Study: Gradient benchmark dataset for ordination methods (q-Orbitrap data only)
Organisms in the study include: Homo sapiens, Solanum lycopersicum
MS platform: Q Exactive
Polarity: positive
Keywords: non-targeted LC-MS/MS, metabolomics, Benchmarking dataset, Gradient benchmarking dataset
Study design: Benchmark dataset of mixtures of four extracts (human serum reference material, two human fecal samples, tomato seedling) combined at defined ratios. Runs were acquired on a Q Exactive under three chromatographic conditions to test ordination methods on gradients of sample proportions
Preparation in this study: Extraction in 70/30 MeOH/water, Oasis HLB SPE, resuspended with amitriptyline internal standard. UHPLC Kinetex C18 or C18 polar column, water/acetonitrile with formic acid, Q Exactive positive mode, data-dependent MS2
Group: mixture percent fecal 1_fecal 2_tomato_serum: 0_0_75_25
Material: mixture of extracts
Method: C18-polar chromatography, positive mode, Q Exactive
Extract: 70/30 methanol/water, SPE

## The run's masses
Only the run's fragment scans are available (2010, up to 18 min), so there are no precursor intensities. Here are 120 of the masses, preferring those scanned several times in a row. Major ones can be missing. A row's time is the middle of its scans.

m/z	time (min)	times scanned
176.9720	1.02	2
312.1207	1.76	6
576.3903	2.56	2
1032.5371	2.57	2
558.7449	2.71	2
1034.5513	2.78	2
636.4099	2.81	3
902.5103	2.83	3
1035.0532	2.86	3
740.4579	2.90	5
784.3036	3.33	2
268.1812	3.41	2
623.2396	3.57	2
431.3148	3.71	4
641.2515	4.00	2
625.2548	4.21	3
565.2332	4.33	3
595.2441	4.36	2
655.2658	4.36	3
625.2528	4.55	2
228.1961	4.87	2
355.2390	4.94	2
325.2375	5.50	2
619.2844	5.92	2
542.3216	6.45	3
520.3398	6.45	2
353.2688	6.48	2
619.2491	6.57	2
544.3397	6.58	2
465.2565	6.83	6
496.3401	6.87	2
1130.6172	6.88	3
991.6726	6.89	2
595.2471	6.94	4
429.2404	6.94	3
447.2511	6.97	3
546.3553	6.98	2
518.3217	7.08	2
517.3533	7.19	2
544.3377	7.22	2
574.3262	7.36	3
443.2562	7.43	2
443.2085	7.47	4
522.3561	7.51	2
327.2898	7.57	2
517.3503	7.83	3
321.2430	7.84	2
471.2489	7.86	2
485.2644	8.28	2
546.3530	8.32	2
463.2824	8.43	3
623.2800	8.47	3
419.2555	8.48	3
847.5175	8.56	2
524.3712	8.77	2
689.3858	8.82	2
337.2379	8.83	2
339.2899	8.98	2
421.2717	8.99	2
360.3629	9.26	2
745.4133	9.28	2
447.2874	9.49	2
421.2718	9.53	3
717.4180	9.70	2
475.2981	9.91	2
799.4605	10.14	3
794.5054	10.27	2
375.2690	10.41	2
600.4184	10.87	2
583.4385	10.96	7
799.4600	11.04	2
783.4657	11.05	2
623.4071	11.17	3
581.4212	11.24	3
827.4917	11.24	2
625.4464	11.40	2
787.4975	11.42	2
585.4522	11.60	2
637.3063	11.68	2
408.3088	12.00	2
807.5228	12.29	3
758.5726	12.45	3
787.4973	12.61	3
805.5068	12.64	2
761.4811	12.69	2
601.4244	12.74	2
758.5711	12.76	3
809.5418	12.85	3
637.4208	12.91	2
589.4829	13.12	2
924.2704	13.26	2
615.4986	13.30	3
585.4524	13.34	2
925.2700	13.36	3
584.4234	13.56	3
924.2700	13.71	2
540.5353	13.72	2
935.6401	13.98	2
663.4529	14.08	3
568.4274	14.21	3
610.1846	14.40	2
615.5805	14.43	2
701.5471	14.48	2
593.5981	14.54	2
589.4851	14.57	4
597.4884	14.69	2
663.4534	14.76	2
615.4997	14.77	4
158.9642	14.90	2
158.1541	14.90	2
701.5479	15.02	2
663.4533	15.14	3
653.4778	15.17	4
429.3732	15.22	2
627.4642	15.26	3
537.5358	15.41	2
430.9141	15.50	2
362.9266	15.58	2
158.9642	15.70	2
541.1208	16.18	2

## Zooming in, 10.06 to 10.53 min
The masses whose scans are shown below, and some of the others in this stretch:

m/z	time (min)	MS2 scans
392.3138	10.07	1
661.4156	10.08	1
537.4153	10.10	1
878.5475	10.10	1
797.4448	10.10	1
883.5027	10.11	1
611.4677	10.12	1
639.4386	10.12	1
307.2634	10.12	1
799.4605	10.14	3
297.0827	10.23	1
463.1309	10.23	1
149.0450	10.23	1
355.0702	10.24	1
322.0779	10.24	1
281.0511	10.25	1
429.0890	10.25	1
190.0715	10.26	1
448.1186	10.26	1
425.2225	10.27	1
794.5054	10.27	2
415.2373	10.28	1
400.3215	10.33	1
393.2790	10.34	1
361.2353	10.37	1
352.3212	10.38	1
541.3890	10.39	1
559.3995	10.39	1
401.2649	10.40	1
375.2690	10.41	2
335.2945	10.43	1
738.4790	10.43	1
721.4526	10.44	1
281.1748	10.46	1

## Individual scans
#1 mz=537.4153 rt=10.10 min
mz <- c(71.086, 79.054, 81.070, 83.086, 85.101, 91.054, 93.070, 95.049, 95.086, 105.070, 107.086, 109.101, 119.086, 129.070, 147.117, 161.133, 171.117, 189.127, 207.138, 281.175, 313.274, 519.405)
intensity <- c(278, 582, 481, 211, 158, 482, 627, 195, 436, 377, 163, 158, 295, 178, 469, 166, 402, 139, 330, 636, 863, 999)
The ion is C32H57O6+. (p = 0.92).
Peak assignments: 519.405 C32H55O5+ (H2O lost) | 313.274 C19H37O3+ | 281.175 C16H25O4+ | 207.138 C13H19O2+ | 189.127 C13H17O+ | 171.117 C13H15+ | 161.133 C12H17+ | 147.117 C11H15+ | 129.070 C10H9+ | 119.086 C9H11+ | 109.101 C8H13+ | 107.086 C8H11+ | 105.070 C8H9+ | 95.086 C7H11+ | 95.049 C6H7O+ | 93.070 C7H9+ | 91.054 C7H7+ | 85.101 C6H13+ | 83.086 C6H11+ | 81.070 C6H9+ | 79.054 C6H7+ | 71.086 C5H11+

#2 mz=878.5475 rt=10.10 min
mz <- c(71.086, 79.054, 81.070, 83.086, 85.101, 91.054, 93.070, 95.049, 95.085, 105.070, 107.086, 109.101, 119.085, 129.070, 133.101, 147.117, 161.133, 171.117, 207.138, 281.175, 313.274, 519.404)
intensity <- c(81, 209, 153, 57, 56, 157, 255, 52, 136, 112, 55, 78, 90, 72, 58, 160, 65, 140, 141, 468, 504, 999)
Likely formula C44H76O16 ([M+NH4]+, ion C44H80NO16+). (p = 0.77).
Peak assignments: 519.404 C32H55O5+ | 313.274 C19H37O3+ | 281.175 C16H25O4+ | 207.138 C13H19O2+ | 171.117 C13H15+ | 161.133 C12H17+ | 147.117 C11H15+ | 133.101 C10H13+ | 129.070 C10H9+ | 119.085 C9H11+ | 109.101 C8H13+ | 107.086 C8H11+ | 105.070 C8H9+ | 95.085 C7H11+ | 95.049 C6H7O+ | 93.070 C7H9+ | 91.054 C7H7+ | 85.101 C6H13+ | 83.086 C6H11+ | 81.070 C6H9+ | 79.054 C6H7+ | 71.086 C5H11+

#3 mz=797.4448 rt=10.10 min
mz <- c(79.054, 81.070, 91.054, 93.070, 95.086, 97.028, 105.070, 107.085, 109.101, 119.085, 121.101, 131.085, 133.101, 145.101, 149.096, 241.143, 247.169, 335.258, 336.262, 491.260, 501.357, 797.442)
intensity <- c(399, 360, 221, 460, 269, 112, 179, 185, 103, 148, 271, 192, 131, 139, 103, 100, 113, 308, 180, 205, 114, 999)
Fragments with one fitting formula: 149.096 C10H13O+, 145.101 C11H13+, 133.101 C10H13+, 131.085 C10H11+, 119.085 C9H11+, 109.101 C8H13+, 107.085 C8H11+, 105.070 C8H9+, 97.028 C5H5O2+, 95.086 C7H11+, 93.070 C7H9+, 91.054 C7H7+, 81.070 C6H9+, 79.054 C6H7+. Commonly read as 91.054 (benzyl or tropylium), though other structures fit. No confident formula. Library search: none.

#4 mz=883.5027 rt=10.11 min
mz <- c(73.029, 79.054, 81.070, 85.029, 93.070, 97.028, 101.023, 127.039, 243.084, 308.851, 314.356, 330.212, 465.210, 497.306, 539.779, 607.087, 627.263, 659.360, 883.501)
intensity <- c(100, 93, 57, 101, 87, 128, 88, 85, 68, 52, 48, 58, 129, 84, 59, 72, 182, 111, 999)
Elutes with scan 2, and the two masses fit one molecule, C44H76O16, as [M+NH4]+ there and [M+Na]+ here. That would make the ion C44H76NaO16+.
Peak assignments: 883.501 precursor | 659.360 C31H56NaO13+ | 627.263 C28H44NaO14+ | 465.210 C22H34NaO9+ | 243.084 C9H16NaO6+ | 127.039 C6H7O3+ | 101.023 C4H5O3+ | 97.028 C5H5O2+ | 93.070 C7H9+ | 85.029 C4H5O2+ | 81.070 C6H9+ | 79.054 C6H7+ | 73.029 C3H5O2+

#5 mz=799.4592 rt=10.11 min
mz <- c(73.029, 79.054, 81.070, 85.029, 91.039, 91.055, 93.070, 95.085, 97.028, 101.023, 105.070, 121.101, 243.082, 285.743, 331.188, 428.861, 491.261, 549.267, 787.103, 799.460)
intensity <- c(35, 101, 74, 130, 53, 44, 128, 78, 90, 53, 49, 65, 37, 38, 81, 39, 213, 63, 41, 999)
Likely formula C43H68O12 ([M+Na]+, ion C43H68NaO12+). Another ion of the same compound would help confirm this. (p = 0.71).
Peak assignments: 799.460 precursor | 549.267 C27H42NaO10+ | 491.261 C25H40NaO8+ | 331.188 C18H28NaO4+ | 105.070 C8H9+ | 101.023 C4H5O3+ | 97.028 C5H5O2+ | 95.085 C7H11+ | 93.070 C7H9+ | 91.055 C7H7+ | 91.039 C3H7O3+ | 85.029 C4H5O2+ | 81.070 C6H9+ | 79.054 C6H7+ | 73.029 C3H5O2+

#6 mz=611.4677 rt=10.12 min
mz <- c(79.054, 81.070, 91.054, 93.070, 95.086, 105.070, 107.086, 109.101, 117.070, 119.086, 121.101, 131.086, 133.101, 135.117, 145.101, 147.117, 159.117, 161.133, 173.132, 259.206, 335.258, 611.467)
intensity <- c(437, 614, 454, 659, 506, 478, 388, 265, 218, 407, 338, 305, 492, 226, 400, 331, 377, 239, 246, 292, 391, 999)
The ion is C39H63O5+. (p = 0.99).
Peak assignments: 611.467 precursor | 335.258 C21H35O3+ | 259.206 C18H27O+ | 173.132 C13H17+ | 161.133 C12H17+ | 159.117 C12H15+ | 147.117 C11H15+ | 145.101 C11H13+ | 135.117 C10H15+ | 133.101 C10H13+ | 131.086 C10H11+ | 119.086 C9H11+ | 117.070 C9H9+ | 109.101 C8H13+ | 107.086 C8H11+ | 105.070 C8H9+ | 95.086 C7H11+ | 93.070 C7H9+ | 91.054 C7H7+ | 81.070 C6H9+ | 79.054 C6H7+

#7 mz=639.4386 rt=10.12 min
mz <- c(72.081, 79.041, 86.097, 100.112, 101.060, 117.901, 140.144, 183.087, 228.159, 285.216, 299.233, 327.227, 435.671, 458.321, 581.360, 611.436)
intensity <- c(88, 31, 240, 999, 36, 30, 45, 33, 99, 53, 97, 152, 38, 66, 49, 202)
Fragments with one fitting formula: 100.112 C6H14N+, 86.097 C5H12N+, 72.081 C4H10N+. Commonly read as 86.097 (leucine or isoleucine immonium), though other structures fit. No confident formula. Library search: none.

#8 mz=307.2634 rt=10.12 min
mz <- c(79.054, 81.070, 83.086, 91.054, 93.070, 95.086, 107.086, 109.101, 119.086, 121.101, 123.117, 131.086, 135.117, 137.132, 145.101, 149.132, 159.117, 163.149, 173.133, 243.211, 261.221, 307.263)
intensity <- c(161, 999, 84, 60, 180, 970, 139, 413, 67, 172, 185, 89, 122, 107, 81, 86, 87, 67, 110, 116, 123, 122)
Likely formula C20H34O2 ([M+H]+, ion C20H35O2+). (p = 0.97). Likely class: Fatty Acyls.
Peak assignments: 307.263 precursor | 261.221 C18H29O+ (C2H6O lost) | 243.211 C18H27+ | 163.149 C12H19+ | 159.117 C12H15+ | 149.132 C11H17+ | 145.101 C11H13+ | 137.132 C10H17+ | 135.117 C10H15+ | 131.086 C10H11+ | 123.117 C9H15+ | 119.086 C9H11+ | 109.101 C8H13+ | 107.086 C8H11+ | 95.086 C7H11+ | 93.070 C7H9+ | 91.054 C7H7+ | 83.086 C6H11+ | 81.070 C6H9+ | 79.054 C6H7+

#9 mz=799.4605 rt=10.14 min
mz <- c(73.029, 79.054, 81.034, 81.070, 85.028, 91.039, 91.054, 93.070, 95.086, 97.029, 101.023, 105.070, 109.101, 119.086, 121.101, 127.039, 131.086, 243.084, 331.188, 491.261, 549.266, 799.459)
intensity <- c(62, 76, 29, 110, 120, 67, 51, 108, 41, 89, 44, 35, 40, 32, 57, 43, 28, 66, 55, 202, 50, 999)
Likely formula C43H68O12 ([M+Na]+, ion C43H68NaO12+). Another ion of the same compound would help confirm this. (p = 0.84).
Peak assignments: 799.459 precursor | 549.266 C27H42NaO10+ | 491.261 C25H40NaO8+ | 331.188 C18H28NaO4+ | 243.084 C9H16NaO6+ | 131.086 C10H11+ | 127.039 C6H7O3+ | 119.086 C9H11+ | 109.101 C8H13+ | 105.070 C8H9+ | 101.023 C4H5O3+ | 97.029 C5H5O2+ | 95.086 C7H11+ | 93.070 C7H9+ | 91.054 C7H7+ | 91.039 C3H7O3+ | 85.028 C4H5O2+ | 81.070 C6H9+ | 81.034 C5H5O+ | 79.054 C6H7+ | 73.029 C3H5O2+

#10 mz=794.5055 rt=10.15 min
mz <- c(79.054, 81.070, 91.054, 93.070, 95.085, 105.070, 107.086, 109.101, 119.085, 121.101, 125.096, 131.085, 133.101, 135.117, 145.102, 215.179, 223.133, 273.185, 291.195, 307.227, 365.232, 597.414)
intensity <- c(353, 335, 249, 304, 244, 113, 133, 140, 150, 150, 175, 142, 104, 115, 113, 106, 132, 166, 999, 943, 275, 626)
Likely formula C43H68O12 ([M+NH4]+, ion C43H72NO12+). (p = 0.89).
Peak assignments: 597.414 C37H57O6+ | 365.232 C21H33O5+ | 307.227 C19H31O3+ | 291.195 C18H27O3+ | 273.185 C18H25O2+ | 223.133 C13H19O3+ | 215.179 C16H23+ | 145.102 C11H13+ | 135.117 C10H15+ | 133.101 C10H13+ | 131.085 C10H11+ | 125.096 C8H13O+ | 119.085 C9H11+ | 109.101 C8H13+ | 107.086 C8H11+ | 105.070 C8H9+ | 95.085 C7H11+ | 93.070 C7H9+ | 91.054 C7H7+ | 81.070 C6H9+ | 79.054 C6H7+

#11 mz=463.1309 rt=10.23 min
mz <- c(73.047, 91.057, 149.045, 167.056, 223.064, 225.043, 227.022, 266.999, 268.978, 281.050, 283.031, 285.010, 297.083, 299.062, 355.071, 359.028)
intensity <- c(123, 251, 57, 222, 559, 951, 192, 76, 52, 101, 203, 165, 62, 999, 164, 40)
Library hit: CC1CN(c2ccc(OC(F)(F)F)cc2)CC(C)N1S(=O)(=O)c1cccc2c1CC(C(=O)O)C2; C23H25F3N2O5S; [M+H-2H2O]+.
Peak assignments: 355.071 C19H13F2N2OS+ | 299.062 C16H13NO3S+• | 281.050 C16H11NO2S+• | 91.057 C4H11S+

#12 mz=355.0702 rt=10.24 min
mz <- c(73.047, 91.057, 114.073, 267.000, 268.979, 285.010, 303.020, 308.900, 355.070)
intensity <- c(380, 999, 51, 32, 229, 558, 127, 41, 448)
Likely siloxane background ion. (p = 0.95)

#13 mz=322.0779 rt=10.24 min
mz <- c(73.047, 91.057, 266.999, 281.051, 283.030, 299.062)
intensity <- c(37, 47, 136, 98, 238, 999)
Likely siloxane background ion. (p = 0.95)

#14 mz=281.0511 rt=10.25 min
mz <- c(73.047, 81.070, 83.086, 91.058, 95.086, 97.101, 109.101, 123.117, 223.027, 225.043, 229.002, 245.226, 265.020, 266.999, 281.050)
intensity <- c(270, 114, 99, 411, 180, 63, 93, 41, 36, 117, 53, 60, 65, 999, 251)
Likely siloxane background ion. (p = 0.95)

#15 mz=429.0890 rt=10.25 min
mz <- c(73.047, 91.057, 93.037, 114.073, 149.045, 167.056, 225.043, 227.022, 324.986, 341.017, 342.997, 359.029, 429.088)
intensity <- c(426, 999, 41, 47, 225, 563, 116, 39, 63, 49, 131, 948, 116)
Likely siloxane background ion. (p = 0.95)

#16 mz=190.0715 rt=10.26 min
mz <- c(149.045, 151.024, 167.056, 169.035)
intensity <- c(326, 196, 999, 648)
Likely siloxane background ion. (p = 0.95)

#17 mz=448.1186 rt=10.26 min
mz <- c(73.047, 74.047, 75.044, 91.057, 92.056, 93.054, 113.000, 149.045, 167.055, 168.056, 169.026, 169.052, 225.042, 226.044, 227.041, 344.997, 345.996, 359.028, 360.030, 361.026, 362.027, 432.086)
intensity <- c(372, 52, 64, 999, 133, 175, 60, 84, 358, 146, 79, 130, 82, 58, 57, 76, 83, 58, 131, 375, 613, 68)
Likely metal adduct ion. (p = 0.54)

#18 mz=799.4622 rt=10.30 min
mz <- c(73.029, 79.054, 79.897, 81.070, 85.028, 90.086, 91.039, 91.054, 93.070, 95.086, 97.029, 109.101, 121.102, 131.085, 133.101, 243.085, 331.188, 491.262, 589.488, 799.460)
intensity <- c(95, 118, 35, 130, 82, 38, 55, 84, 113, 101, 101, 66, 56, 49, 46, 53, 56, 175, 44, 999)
Likely formula C43H68O12 ([M+Na]+, ion C43H68NaO12+). Another ion of the same compound would help confirm this. (p = 0.72).
Peak assignments: 799.460 precursor | 491.262 C25H40NaO8+ | 331.188 C18H28NaO4+ | 243.085 C9H16NaO6+ | 133.101 C10H13+ | 109.101 C8H13+ | 97.029 C5H5O2+ | 95.086 C7H11+ | 93.070 C7H9+ | 91.054 C7H7+ | 91.039 C3H7O3+ | 85.028 C4H5O2+ | 81.070 C6H9+ | 79.054 C6H7+ | 73.029 C3H5O2+

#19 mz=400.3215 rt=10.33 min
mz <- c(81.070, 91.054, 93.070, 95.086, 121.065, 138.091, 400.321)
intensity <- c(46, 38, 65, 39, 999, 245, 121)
Likely formula C26H41NO2 ([M+H]+, ion C26H42NO2+). (p = 0.80). Likely class: Phenols.
Peak assignments: 400.321 precursor | 138.091 C8H12NO+ | 121.065 C8H9O+ | 93.070 C7H9+ | 81.070 C6H9+

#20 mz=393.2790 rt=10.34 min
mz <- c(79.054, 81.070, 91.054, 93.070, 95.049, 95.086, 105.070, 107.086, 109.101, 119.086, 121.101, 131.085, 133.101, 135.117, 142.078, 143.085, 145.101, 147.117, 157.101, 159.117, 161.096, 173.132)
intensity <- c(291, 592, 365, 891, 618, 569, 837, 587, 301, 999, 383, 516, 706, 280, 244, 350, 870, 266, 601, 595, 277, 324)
Likely formula C27H36O2 ([M+H]+, ion C27H37O2+). (p = 0.75). Likely class: Prenol lipids.
Chance of each structure for C27H36O2 [M+H]+: 3-hydroxy-10'-apo-alpha-carotenal, CC(C=CC=O)=CC=CC=C(C)C=CC=C(C)C=CC1C(C)=CC(O)CC1(C)C 0.21 | something else 0.79
Peak assignments: 173.132 C13H17+ | 161.096 C11H13O+ | 159.117 C12H15+ | 157.101 C12H13+ | 147.117 C11H15+ | 145.101 C11H13+ | 143.085 C11H11+ | 142.078 C11H10+• | 135.117 C10H15+ | 133.101 C10H13+ | 131.085 C10H11+ | 119.086 C9H11+ | 109.101 C8H13+ | 107.086 C8H11+ | 105.070 C8H9+ | 95.086 C7H11+ | 95.049 C6H7O+ | 93.070 C7H9+ | 91.054 C7H7+ | 81.070 C6H9+ | 79.054 C6H7+

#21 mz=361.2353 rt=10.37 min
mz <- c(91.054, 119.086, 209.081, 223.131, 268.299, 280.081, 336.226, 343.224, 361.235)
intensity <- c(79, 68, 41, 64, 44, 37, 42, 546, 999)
Likely formula C20H34O4 ([M+Na]+, ion C20H34NaO4+). (p = 0.92).
Peak assignments: 361.235 precursor | 343.224 C20H32NaO3+ (H2O lost) | 223.131 C11H20NaO3+ | 119.086 C9H11+ | 91.054 C7H7+

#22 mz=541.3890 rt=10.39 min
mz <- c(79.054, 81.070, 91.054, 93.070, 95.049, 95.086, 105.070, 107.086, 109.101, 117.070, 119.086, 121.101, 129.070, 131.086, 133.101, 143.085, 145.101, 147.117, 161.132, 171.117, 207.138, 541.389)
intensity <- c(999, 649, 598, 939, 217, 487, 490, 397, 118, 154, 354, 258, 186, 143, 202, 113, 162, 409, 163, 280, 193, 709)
The ion is C34H53O5+. (p = 0.98).
Peak assignments: 541.389 precursor | 207.138 C13H19O2+ | 171.117 C13H15+ | 161.132 C12H17+ | 147.117 C11H15+ | 145.101 C11H13+ | 143.085 C11H11+ | 133.101 C10H13+ | 131.086 C10H11+ | 129.070 C10H9+ | 119.086 C9H11+ | 117.070 C9H9+ | 109.101 C8H13+ | 107.086 C8H11+ | 105.070 C8H9+ | 95.086 C7H11+ | 95.049 C6H7O+ | 93.070 C7H9+ | 91.054 C7H7+ | 81.070 C6H9+ | 79.054 C6H7+

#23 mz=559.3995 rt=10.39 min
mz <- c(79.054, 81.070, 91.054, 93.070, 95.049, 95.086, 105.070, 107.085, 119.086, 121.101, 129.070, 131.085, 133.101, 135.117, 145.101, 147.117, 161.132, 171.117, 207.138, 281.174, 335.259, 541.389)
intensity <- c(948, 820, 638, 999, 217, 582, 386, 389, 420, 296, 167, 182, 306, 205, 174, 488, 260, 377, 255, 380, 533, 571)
Tentative composition C34H55O6+. (p = 0.81).
Peak assignments: 541.389 C34H53O5+ (H2O lost) | 335.259 C21H35O3+ | 281.174 C16H25O4+ | 207.138 C13H19O2+ | 171.117 C13H15+ | 161.132 C12H17+ | 147.117 C11H15+ | 145.101 C11H13+ | 135.117 C10H15+ | 133.101 C10H13+ | 131.085 C10H11+ | 129.070 C10H9+ | 119.086 C9H11+ | 107.085 C8H11+ | 105.070 C8H9+ | 95.086 C7H11+ | 95.049 C6H7O+ | 93.070 C7H9+ | 91.054 C7H7+ | 81.070 C6H9+ | 79.054 C6H7+

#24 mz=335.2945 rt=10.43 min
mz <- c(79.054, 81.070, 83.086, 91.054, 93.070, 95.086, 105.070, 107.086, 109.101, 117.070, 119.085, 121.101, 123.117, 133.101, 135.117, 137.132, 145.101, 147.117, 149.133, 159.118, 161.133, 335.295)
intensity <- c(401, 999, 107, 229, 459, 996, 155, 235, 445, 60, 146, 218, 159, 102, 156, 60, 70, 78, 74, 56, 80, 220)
The ion is C22H39O2+. (p = 1.00).
Peak assignments: 335.295 precursor | 161.133 C12H17+ | 159.118 C12H15+ | 149.133 C11H17+ | 147.117 C11H15+ | 145.101 C11H13+ | 137.132 C10H17+ | 135.117 C10H15+ | 133.101 C10H13+ | 123.117 C9H15+ | 119.085 C9H11+ | 117.070 C9H9+ | 109.101 C8H13+ | 107.086 C8H11+ | 105.070 C8H9+ | 95.086 C7H11+ | 93.070 C7H9+ | 91.054 C7H7+ | 83.086 C6H11+ | 81.070 C6H9+ | 79.054 C6H7+

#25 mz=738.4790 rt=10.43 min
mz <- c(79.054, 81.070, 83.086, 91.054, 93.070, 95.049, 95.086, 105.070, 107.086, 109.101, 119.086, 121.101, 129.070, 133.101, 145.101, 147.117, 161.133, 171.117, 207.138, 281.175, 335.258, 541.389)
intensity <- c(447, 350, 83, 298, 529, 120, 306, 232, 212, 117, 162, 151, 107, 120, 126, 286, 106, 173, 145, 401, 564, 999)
Likely formula C40H64O11 ([M+NH4]+, ion C40H68NO11+). Another ion of the same compound would help confirm this. (p = 0.72).
Peak assignments: 541.389 C34H53O5+ | 335.258 C21H35O3+ | 281.175 C16H25O4+ | 207.138 C13H19O2+ | 171.117 C13H15+ | 161.133 C12H17+ | 147.117 C11H15+ | 145.101 C11H13+ | 133.101 C10H13+ | 129.070 C10H9+ | 119.086 C9H11+ | 109.101 C8H13+ | 107.086 C8H11+ | 105.070 C8H9+ | 95.086 C7H11+ | 95.049 C6H7O+ | 93.070 C7H9+ | 91.054 C7H7+ | 83.086 C6H11+ | 81.070 C6H9+ | 79.054 C6H7+

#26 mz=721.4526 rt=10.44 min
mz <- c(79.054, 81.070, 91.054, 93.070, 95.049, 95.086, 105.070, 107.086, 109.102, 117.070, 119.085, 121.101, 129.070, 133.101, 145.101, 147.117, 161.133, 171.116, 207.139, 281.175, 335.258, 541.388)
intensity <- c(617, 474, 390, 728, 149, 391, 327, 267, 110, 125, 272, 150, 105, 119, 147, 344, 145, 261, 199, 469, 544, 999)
Appears at about the same time as scan 25, and together they fit one molecule, C40H64O11, as [M+NH4]+ there and [M+H]+ here. That would make the ion C40H65O11+.
Peak assignments: 541.388 C34H53O5+ | 335.258 C21H35O3+ | 281.175 C16H25O4+ | 207.139 C13H19O2+ | 171.116 C13H15+ | 161.133 C12H17+ | 147.117 C11H15+ | 145.101 C11H13+ | 133.101 C10H13+ | 129.070 C10H9+ | 119.085 C9H11+ | 117.070 C9H9+ | 109.102 C8H13+ | 107.086 C8H11+ | 105.070 C8H9+ | 95.086 C7H11+ | 95.049 C6H7O+ | 93.070 C7H9+ | 91.054 C7H7+ | 81.070 C6H9+ | 79.054 C6H7+

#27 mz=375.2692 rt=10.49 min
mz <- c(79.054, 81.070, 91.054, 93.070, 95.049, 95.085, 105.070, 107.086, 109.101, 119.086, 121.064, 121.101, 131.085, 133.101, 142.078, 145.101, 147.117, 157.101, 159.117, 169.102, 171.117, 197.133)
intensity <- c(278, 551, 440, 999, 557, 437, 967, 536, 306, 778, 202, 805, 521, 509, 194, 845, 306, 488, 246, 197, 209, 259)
Comes out with scan 20, and the two masses fit one molecule, C27H36O2, as [M+H]+ there and [M+H-H2O]+ here. That would make the ion C27H35O+.
Chance of each structure: 3-hydroxy-10'-apo-alpha-carotenal, CC(C=CC=O)=CC=CC=C(C)C=CC=C(C)C=CC1C(C)=CC(O)CC1(C)C as [M+H-H2O]+ 0.13 | CC(C=CC=O)=CC=CC=C(C)C=CC=C(C)C=CC1C(C)=CC=CC1(C)C as [M+H]+ (in silico) 0.09 | something else 0.78
Peak assignments: 197.133 C15H17+ | 171.117 C13H15+ | 169.102 C13H13+ | 159.117 C12H15+ | 157.101 C12H13+ | 147.117 C11H15+ | 145.101 C11H13+ | 142.078 C11H10+• | 133.101 C10H13+ | 131.085 C10H11+ | 121.064 C8H9O+ | 119.086 C9H11+ | 109.101 C8H13+ | 107.086 C8H11+ | 105.070 C8H9+ | 95.085 C7H11+ | 95.049 C6H7O+ | 93.070 C7H9+ | 91.054 C7H7+ | 81.070 C6H9+ | 79.054 C6H7+

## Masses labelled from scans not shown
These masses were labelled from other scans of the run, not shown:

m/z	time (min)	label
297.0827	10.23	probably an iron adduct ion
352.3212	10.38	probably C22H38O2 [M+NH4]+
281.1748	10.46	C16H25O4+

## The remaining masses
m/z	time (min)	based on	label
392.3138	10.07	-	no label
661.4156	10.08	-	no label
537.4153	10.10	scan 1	C32H57O6+
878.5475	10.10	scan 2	probably C44H76O16 [M+NH4]+
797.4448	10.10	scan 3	no label
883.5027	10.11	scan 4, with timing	probably [M+Na]+ of the molecule that gives 878.5475 (C44H76O16)
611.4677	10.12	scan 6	C39H63O5+
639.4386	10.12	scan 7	no label
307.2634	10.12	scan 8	probably C20H34O2 [M+H]+
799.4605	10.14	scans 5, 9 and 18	probably C43H68O12 [M+Na]+
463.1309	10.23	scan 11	putatively CC1CN(c2ccc(OC(F)(F)F)cc2)CC(C)N1S(=O)(=O)c1cccc2c1CC(C(=O)O)C2, C23H25F3N2O5S [M+H-2H2O]+
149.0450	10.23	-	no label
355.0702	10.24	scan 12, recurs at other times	probably a siloxane background ion (perhaps background, or a peak's tail)
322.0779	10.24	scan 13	probably a siloxane background ion
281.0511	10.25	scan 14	probably a siloxane background ion
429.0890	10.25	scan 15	probably a siloxane background ion
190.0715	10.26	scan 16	probably a siloxane background ion
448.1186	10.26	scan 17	probably a metal adduct ion
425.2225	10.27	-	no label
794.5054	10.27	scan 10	probably C43H68O12 [M+NH4]+
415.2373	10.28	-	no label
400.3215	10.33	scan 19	probably C26H41NO2 [M+H]+
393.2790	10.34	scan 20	probably C27H36O2 [M+H]+
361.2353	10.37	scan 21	probably C20H34O4 [M+Na]+
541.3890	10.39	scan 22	C34H53O5+
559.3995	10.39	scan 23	tentatively C34H55O6+
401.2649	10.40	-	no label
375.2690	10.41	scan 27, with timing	probably [M+H-H2O]+ of the molecule that gives 393.2790 (C27H36O2)
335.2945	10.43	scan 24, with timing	probably [M+H]+ of the molecule that gives 352.3212 (C22H38O2)
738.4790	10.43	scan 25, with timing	probably [M+NH4]+ of the molecule that gives 721.4526 (C40H64O11)
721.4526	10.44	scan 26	probably C40H64O11 [M+H]+

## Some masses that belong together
- At 10.10 min, 2 masses probably come from one molecule, C44H76O16: 878.5475 [M+NH4]+ and 883.5027 [M+Na]+.
- At 10.34 min, 2 masses probably come from one molecule, C27H36O2: 393.2790 [M+H]+ and 375.2690 [M+H-H2O]+.
- At 10.38 min, 2 masses probably come from one molecule, C22H38O2: 352.3212 [M+NH4]+ and 335.2945 [M+H]+.
- At 10.44 min, 2 masses probably come from one molecule, C40H64O11: 721.4526 [M+H]+ and 738.4790 [M+NH4]+.